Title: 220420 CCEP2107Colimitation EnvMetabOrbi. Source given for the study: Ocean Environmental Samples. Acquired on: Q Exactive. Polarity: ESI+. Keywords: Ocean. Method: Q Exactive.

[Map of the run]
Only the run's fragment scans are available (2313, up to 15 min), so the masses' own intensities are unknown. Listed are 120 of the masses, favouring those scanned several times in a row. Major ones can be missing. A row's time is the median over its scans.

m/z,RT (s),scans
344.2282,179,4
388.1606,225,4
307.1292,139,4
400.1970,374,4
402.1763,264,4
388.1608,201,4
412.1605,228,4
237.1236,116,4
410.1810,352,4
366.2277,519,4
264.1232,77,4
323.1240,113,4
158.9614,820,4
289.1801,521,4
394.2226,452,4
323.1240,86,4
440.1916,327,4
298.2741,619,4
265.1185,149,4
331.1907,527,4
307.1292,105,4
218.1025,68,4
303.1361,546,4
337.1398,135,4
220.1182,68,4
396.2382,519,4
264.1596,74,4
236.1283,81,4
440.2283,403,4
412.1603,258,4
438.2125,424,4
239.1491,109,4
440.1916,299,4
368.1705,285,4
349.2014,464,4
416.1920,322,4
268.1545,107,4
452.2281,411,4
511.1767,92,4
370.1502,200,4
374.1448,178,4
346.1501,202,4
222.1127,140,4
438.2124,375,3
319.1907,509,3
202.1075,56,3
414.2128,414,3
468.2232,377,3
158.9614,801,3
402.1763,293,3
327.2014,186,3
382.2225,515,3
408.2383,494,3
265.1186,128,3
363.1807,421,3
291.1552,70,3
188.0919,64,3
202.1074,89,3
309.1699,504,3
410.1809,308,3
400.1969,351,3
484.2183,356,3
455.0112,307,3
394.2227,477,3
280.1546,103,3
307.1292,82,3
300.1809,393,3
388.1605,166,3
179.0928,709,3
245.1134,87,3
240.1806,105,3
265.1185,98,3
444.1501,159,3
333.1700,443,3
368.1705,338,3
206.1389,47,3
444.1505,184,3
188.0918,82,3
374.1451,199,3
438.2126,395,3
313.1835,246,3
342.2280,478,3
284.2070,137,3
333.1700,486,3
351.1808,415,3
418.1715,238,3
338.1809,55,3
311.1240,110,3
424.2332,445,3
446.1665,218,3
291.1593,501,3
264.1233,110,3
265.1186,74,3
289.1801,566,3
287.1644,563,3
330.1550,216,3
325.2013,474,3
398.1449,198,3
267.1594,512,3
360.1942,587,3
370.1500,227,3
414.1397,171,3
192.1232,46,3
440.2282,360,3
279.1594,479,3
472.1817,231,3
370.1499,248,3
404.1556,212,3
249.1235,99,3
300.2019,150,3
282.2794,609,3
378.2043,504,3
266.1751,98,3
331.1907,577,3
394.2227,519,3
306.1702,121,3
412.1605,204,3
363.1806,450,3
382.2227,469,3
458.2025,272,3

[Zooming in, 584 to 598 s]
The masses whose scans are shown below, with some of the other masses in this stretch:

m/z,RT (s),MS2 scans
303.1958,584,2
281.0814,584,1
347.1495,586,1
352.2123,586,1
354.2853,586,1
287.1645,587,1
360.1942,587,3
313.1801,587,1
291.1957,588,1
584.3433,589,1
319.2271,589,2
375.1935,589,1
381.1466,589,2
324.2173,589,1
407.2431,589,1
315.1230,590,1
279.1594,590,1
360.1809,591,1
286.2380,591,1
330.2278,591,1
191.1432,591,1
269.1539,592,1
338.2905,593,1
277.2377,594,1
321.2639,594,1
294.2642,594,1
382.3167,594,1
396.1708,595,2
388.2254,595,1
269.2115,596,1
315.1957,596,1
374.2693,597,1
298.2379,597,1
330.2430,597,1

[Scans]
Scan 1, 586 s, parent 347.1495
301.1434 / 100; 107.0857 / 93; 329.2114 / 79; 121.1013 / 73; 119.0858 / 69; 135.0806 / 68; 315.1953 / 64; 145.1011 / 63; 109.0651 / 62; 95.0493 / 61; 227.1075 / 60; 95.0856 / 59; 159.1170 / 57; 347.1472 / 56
Tentative composition C19H23O6+. Confidence 0.81.
Fragment ions:
  347.1472 = precursor
  301.1434 = C18H21O4+
  227.1075 = C15H15O2+
  159.1170 = C12H15+
  119.0858 = C9H11+
  109.0651 = C7H9O+
  107.0857 = C8H11+
  95.0856 = C7H11+
  95.0493 = C6H7O+

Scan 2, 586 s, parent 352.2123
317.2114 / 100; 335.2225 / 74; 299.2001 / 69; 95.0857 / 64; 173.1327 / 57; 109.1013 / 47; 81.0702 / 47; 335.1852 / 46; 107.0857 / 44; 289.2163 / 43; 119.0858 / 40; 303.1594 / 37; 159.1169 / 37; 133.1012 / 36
Ion C19H30NO5+, likely [M+NH4]+ of C19H26O5; structure open. Confidence 0.98.
Fragment ions:
  335.1852 = C19H27O5+
  303.1594 = C18H23O4+
  173.1327 = C13H17+
  159.1169 = C12H15+
  119.0858 = C9H11+
  109.1013 = C8H13+
  107.0857 = C8H11+
  95.0857 = C7H11+
  81.0702 = C6H9+

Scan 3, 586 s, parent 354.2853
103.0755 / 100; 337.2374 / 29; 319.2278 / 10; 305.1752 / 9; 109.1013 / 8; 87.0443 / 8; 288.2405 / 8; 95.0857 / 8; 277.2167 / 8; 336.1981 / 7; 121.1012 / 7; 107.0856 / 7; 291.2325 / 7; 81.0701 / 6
Fragments with one fitting formula: 109.1013 C8H13+, 107.0856 C8H11+, 103.0755 C5H11O2+, 95.0857 C7H11+, 87.0443 C4H7O2+, 81.0701 C6H9+.

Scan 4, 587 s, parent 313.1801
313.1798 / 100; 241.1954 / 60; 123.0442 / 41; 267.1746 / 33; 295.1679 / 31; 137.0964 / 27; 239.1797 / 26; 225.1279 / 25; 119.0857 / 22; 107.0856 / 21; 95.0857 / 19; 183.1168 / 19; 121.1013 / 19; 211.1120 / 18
Ion formula C20H25O3+; adduct and structure open. Confidence 0.99.
Fragment ions:
  313.1798 = precursor
  267.1746 = C19H23O+
  241.1954 = C18H25+
  239.1797 = C18H23+
  225.1279 = C16H17O+
  211.1120 = C15H15O+
  183.1168 = C14H15+
  137.0964 = C9H13O+
  123.0442 = C7H7O2+
  119.0857 = C9H11+
  107.0856 = C8H11+
  95.0857 = C7H11+

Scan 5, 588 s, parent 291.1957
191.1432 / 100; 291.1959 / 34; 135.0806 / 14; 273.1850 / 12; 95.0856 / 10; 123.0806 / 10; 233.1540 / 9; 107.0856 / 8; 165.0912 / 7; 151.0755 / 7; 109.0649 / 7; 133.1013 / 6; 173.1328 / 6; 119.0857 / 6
Ion formula C18H27O3+; adduct and structure open. Confidence 1.00.
Fragment ions:
  291.1959 = precursor
  273.1850 = C18H25O2+
  233.1540 = C15H21O2+
  191.1432 = C13H19O+
  173.1328 = C13H17+
  165.0912 = C10H13O2+
  151.0755 = C9H11O2+
  123.0806 = C8H11O+
  119.0857 = C9H11+
  109.0649 = C7H9O+
  107.0856 = C8H11+
  95.0856 = C7H11+

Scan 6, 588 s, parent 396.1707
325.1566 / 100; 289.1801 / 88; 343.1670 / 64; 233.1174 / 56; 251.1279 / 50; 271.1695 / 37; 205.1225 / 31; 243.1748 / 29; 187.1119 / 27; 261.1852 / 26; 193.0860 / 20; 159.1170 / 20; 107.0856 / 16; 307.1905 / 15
Tentative composition C18H32Cl2NO4+. Confidence 0.80.
Fragment ions:
  261.1852 = C17H25O2+
  243.1748 = C17H23O+
  205.1225 = C13H17O2+
  193.0860 = C11H13O3+
  187.1119 = C13H15O+
  159.1170 = C12H15+
  107.0856 = C8H11+

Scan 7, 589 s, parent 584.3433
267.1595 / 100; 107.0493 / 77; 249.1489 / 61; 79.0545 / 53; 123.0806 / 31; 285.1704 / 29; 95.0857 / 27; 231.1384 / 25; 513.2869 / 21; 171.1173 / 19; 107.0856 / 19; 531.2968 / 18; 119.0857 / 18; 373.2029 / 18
Ion C30H50NO10+, likely [M+NH4]+ of C30H46O10; structure open. Confidence 0.98.
Fragment ions:
  531.2968 = C30H43O8+
  513.2869 = C30H41O7+
  285.1704 = C15H25O5+
  267.1595 = C15H23O4+
  249.1489 = C15H21O3+
  231.1384 = C15H19O2+
  171.1173 = C13H15+
  123.0806 = C8H11O+
  119.0857 = C9H11+
  107.0856 = C8H11+
  107.0493 = C7H7O+
  95.0857 = C7H11+
  79.0545 = C6H7+

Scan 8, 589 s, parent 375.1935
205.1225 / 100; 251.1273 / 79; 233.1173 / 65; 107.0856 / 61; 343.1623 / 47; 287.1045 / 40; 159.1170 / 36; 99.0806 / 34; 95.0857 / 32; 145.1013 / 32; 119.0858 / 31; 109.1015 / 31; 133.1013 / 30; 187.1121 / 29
Tentative composition C20H32KO4+. A better scan would help confirm this. Confidence 0.88.
Fragment ions:
  287.1045 = C15H20KO3+
  251.1273 = C14H19O4+
  233.1173 = C14H17O3+
  205.1225 = C13H17O2+
  187.1121 = C13H15O+
  159.1170 = C12H15+
  119.0858 = C9H11+
  109.1015 = C8H13+
  107.0856 = C8H11+
  99.0806 = C6H11O+
  95.0857 = C7H11+

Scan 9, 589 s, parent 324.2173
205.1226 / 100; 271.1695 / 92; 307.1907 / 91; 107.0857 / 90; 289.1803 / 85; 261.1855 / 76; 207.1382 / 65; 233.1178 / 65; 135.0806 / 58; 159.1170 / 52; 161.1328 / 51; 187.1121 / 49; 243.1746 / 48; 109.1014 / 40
Ion C18H30NO4+, likely [M+NH4]+ of C18H26O4; structure open. Confidence 0.98.
Fragment ions:
  307.1907 = C18H27O4+
  289.1803 = C18H25O3+
  271.1695 = C18H23O2+
  261.1855 = C17H25O2+
  243.1746 = C17H23O+
  207.1382 = C13H19O2+
  205.1226 = C13H17O2+
  161.1328 = C12H17+
  159.1170 = C12H15+
  109.1014 = C8H13+
  107.0857 = C8H11+

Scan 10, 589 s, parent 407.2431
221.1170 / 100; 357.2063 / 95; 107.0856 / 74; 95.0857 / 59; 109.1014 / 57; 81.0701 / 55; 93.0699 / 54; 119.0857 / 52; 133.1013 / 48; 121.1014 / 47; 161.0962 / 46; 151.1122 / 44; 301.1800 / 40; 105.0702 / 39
Ion C23H35O6+, likely [M+H]+ of C23H34O6; structure open. Confidence 0.90.
Fragment ions:
  357.2063 = C22H29O4+
  301.1800 = C19H25O3+
  221.1170 = C13H17O3+
  161.0962 = C11H13O+
  151.1122 = C10H15O+
  119.0857 = C9H11+
  109.1014 = C8H13+
  107.0856 = C8H11+
  105.0702 = C8H9+
  95.0857 = C7H11+
  93.0699 = C7H9+
  81.0701 = C6H9+

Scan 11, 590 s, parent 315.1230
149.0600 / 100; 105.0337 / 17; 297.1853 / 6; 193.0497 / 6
[M+H]+ of C18H18O5; probably Diethylene glycol dibenzoate, O=C(OCCOCCOC(=O)c1ccccc1)c1ccccc1 or a near isomer. Confidence 0.78.
Ranked candidates for C18H18O5 [M+H]+:
  Diethylene glycol dibenzoate, O=C(OCCOCCOC(=O)c1ccccc1)c1ccccc1, p=0.30
  not listed, p=0.70
Fragment ions:
  193.0497 = C10H9O4+
  149.0600 = C9H9O2+
  105.0337 = C7H5O+

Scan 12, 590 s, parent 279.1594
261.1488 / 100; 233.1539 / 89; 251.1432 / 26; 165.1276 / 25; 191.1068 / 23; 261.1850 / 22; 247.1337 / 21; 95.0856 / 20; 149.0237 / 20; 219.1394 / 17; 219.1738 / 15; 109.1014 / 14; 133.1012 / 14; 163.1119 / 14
Ion formula C16H23O4+; adduct and structure open. A better scan would help confirm this. Confidence 0.97.
Fragment ions:
  261.1488 = C16H21O3+
  247.1337 = C15H19O3+
  233.1539 = C15H21O2+
  191.1068 = C12H15O2+
  165.1276 = C11H17O+
  163.1119 = C11H15O+
  149.0237 = C8H5O3+
  109.1014 = C8H13+
  95.0856 = C7H11+

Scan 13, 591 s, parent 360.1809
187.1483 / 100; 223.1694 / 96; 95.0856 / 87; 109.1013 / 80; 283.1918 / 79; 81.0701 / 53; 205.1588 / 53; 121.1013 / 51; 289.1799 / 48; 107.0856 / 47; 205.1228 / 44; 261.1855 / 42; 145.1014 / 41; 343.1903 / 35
Ion formula C20H26NO5+; adduct and structure open. Confidence 0.91.
Fragment ions:
  289.1799 = C18H25O3+
  261.1855 = C17H25O2+
  223.1694 = C14H23O2+
  205.1588 = C14H21O+
  205.1228 = C13H17O2+
  187.1483 = C14H19+
  109.1013 = C8H13+
  107.0856 = C8H11+
  95.0856 = C7H11+
  81.0701 = C6H9+

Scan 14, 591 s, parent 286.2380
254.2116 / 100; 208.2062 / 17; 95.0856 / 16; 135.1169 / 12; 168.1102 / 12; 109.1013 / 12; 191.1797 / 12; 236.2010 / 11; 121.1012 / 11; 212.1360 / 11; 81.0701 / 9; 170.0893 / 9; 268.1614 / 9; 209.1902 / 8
Ion formula C16H32NO3+; adduct and structure open. Confidence 1.00.
Fragment ions:
  254.2116 = C15H28NO2+
  236.2010 = C15H26NO+
  209.1902 = C14H25O+
  208.2062 = C14H26N+
  191.1797 = C14H23+
  135.1169 = C10H15+
  109.1013 = C8H13+
  95.0856 = C7H11+
  81.0701 = C6H9+

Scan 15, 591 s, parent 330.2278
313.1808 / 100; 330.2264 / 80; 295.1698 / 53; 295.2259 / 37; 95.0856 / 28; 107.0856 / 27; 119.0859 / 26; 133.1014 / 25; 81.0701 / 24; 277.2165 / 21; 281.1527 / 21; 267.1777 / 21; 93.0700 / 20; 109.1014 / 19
Ion C17H32NO5+, likely [M+NH4]+ of C17H28O5; structure open. A better scan would help confirm this. Confidence 0.73.
Fragment ions:
  330.2264 = precursor
  119.0859 = C9H11+
  109.1014 = C8H13+
  107.0856 = C8H11+
  95.0856 = C7H11+
  93.0700 = C7H9+
  81.0701 = C6H9+

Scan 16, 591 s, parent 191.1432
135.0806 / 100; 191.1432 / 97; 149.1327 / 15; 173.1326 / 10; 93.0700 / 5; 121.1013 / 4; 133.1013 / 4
Ion formula C13H19O+; adduct and structure open. Confidence 1.00.
Fragment ions:
  191.1432 = precursor
  173.1326 = C13H17+
  149.1327 = C11H17+
  93.0700 = C7H9+

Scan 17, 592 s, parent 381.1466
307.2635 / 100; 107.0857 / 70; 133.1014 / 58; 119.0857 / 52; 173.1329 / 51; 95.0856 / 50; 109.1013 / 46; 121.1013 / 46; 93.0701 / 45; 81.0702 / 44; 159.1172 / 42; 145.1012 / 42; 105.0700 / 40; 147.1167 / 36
Fragments with one fitting formula: 173.1329 C13H17+, 159.1172 C12H15+, 147.1167 C11H15+, 119.0857 C9H11+, 109.1013 C8H13+, 107.0857 C8H11+, 105.0700 C8H9+, 95.0856 C7H11+, 93.0701 C7H9+, 81.0702 C6H9+.

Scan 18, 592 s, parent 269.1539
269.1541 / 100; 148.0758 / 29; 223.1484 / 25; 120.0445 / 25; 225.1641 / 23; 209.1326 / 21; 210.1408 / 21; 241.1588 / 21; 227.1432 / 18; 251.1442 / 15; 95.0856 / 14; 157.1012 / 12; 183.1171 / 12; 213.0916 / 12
Ion formula C18H21O2+; adduct and structure open. Confidence 1.00.
Fragment ions:
  269.1541 = precursor
  251.1442 = C18H19O+
  241.1588 = C17H21O+
  227.1432 = C16H19O+
  225.1641 = C17H21+
  223.1484 = C17H19+
  213.0916 = C14H13O2+
  210.1408 = C16H18+•
  209.1326 = C16H17+
  183.1171 = C14H15+
  157.1012 = C12H13+
  95.0856 = C7H11+

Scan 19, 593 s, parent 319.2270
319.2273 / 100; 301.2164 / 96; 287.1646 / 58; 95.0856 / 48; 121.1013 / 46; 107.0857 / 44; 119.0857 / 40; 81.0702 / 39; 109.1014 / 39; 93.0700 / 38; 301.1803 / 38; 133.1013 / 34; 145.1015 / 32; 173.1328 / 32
Ion formula C20H31O3+; adduct and structure open. Confidence 1.00.
Fragment ions:
  319.2273 = precursor
  301.2164 = C20H29O2+
  173.1328 = C13H17+
  119.0857 = C9H11+
  109.1014 = C8H13+
  107.0857 = C8H11+
  95.0856 = C7H11+
  93.0700 = C7H9+
  81.0702 = C6H9+

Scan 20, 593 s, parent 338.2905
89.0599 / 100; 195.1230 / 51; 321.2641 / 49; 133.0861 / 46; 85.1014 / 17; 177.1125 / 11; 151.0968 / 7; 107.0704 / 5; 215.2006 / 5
Ion C17H40NO5+, likely [M+NH4]+ of C17H36O5; structure open. Confidence 0.99. Class: Organooxygen compounds.
Ranked candidates for C17H36O5 [M+NH4]+:
  2-[2-[2-(2-nonoxyethoxy)ethoxy]ethoxy]ethanol, CCCCCCCCCOCCOCCOCCOCCO, p=0.34
  2-[2-[2-[2-(7-methyloctoxy)ethoxy]ethoxy]ethoxy]ethanol, CC(C)CCCCCCOCCOCCOCCOCCO, p=0.06
  not listed, p=0.60
Fragment ions:
  321.2641 = C17H37O5+
  195.1230 = C8H19O5+
  151.0968 = C6H15O4+
  107.0704 = C4H11O3+
  85.1014 = C6H13+

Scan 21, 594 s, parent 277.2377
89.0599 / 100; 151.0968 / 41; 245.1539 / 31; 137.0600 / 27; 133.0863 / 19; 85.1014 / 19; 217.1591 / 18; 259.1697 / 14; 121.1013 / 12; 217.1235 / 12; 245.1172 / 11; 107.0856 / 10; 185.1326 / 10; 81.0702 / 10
[M+H]+ of C15H32O4; a weak lead is 2-[2-(2-nonoxyethoxy)ethoxy]ethanol, CCCCCCCCCOCCOCCOCCO or something close to it. Confidence 0.51.
Ranked candidates for C15H32O4 [M+H]+:
  2-[2-(2-nonoxyethoxy)ethoxy]ethanol, CCCCCCCCCOCCOCCOCCO, p=0.25
  not listed, p=0.75
Fragment ions:
  151.0968 = C6H15O4+
  107.0856 = C8H11+
  85.1014 = C6H13+
  81.0702 = C6H9+

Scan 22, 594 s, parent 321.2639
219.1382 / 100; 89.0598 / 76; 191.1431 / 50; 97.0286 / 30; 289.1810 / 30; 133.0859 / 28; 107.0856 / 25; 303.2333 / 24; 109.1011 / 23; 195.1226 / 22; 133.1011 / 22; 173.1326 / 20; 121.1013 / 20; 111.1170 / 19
Appears at about the same time as scan 20, and together they fit one molecule, C17H36O5, as [M+NH4]+ there and [M+H]+ here. The ion is then C17H37O5+.
Fragment ions:
  195.1226 = C8H19O5+
  173.1326 = C13H17+
  111.1170 = C8H15+
  109.1011 = C8H13+
  107.0856 = C8H11+
  97.0286 = C5H5O2+

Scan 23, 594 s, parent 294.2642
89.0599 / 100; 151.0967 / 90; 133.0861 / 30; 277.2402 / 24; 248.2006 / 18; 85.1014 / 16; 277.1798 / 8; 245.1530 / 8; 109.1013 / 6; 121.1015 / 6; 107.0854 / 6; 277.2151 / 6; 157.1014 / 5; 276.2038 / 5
Comes out with scan 21, and the two masses fit one molecule, C15H32O4, as [M+H]+ there and [M+NH4]+ here. That would make the ion C15H36NO4+.
Ranked candidates for C15H32O4 [M+NH4]+:
  2-[2-(2-nonoxyethoxy)ethoxy]ethanol, CCCCCCCCCOCCOCCOCCO, p=0.45
  2-[2-[2-(7-methyloctoxy)ethoxy]ethoxy]ethanol, CC(C)CCCCCCOCCOCCOCCO, p=0.04
  not listed, p=0.51
Fragment ions:
  151.0967 = C6H15O4+
  109.1013 = C8H13+
  107.0854 = C8H11+
  85.1014 = C6H13+

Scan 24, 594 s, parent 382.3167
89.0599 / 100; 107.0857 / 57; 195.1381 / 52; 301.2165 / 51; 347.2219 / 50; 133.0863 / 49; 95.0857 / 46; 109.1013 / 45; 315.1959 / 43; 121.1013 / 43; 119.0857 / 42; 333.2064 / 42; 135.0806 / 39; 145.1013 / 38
Ion C19H44NO6+, likely [M+NH4]+ of C19H40O6; structure open. Confidence 0.92. Class: Organooxygen compounds. A better scan would help confirm this.
Fragment ions:
  195.1381 = C12H19O2+
  119.0857 = C9H11+
  109.1013 = C8H13+
  107.0857 = C8H11+
  95.0857 = C7H11+
  89.0599 = C4H9O2+

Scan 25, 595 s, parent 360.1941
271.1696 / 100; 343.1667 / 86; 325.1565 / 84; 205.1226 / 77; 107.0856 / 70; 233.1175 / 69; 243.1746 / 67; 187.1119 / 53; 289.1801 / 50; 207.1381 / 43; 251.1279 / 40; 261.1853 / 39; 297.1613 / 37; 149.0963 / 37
Ion formula C18H31ClNO4+; adduct and structure open. Confidence 0.91.
Fragment ions:
  343.1667 = C18H28ClO4+
  325.1565 = C18H26ClO3+
  297.1613 = C17H26ClO2+
  261.1853 = C17H25O2+
  243.1746 = C17H23O+
  207.1381 = C13H19O2+
  187.1119 = C13H15O+
  149.0963 = C10H13O+
  107.0856 = C8H11+

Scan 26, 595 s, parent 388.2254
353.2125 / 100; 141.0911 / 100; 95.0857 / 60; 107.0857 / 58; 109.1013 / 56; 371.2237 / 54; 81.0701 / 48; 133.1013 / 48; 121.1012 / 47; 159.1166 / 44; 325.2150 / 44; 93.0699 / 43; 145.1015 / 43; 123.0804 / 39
Fragments with one fitting formula: 159.1166 C12H15+, 141.0911 C8H13O2+, 123.0804 C8H11O+, 109.1013 C8H13+, 107.0857 C8H11+, 95.0857 C7H11+, 93.0699 C7H9+, 81.0701 C6H9+.

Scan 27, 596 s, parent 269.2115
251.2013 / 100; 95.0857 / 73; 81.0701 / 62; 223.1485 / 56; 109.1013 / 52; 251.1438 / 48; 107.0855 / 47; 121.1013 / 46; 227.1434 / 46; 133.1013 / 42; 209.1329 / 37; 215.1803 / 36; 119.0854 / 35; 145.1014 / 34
Ion formula C16H29O3+; adduct and structure open. Confidence 0.94.
Fragment ions:
  251.2013 = C16H27O2+
  215.1803 = C16H23+
  119.0854 = C9H11+
  109.1013 = C8H13+
  107.0855 = C8H11+
  95.0857 = C7H11+
  81.0701 = C6H9+

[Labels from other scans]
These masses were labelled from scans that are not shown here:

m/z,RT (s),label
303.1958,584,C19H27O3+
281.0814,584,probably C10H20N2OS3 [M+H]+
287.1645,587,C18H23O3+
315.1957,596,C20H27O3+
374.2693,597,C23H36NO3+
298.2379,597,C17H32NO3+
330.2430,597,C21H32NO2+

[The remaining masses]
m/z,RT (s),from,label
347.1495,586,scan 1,tentatively C19H23O6+
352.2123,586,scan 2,probably C19H26O5 [M+NH4]+
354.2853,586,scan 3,not assigned
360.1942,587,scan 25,C18H31ClNO4+
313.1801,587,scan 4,C20H25O3+
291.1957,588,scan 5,C18H27O3+
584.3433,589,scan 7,probably C30H46O10 [M+NH4]+
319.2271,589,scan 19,C20H31O3+
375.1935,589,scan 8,tentatively C20H32KO4+
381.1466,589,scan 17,not assigned
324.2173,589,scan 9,probably C18H26O4 [M+NH4]+
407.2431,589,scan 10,probably C23H34O6 [M+H]+
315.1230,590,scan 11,"likely Diethylene glycol dibenzoate or an isomer, C18H18O5 [M+H]+, usually a lab contaminant"
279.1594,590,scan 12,probably C16H23O4+
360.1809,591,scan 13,C20H26NO5+
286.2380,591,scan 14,C16H32NO3+
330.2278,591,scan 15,probably C17H28O5 [M+NH4]+
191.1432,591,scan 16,C13H19O+
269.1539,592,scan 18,C18H21O2+
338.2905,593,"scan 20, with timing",probably [M+NH4]+ of the molecule that gives 321.2639 (C17H36O5)
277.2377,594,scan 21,"tentatively 2-[2-(2-nonoxyethoxy)ethoxy]ethanol or an isomer, C15H32O4 [M+H]+, usually a lab contaminant"
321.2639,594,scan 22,probably C17H36O5 [M+H]+
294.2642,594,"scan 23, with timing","probably [M+NH4]+ of the molecule that gives 277.2377 (tentatively 2-[2-(2-nonoxyethoxy)ethoxy]ethanol or an isomer), usually a lab contaminant"
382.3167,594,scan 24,probably C19H40O6 [M+NH4]+
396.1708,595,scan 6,tentatively C18H32Cl2NO4+
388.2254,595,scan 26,not assigned
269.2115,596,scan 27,C16H29O3+

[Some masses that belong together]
- At 594 s, 2 masses probably come from one molecule, tentatively 2-[2-(2-nonoxyethoxy)ethoxy]ethanol or an isomer (C15H32O4), usually a lab contaminant: 277.2377 [M+H]+ and 294.2642 [M+NH4]+.
- At 594 s, 2 masses probably come from one molecule, C17H36O5: 321.2639 [M+H]+ and 338.2905 [M+NH4]+.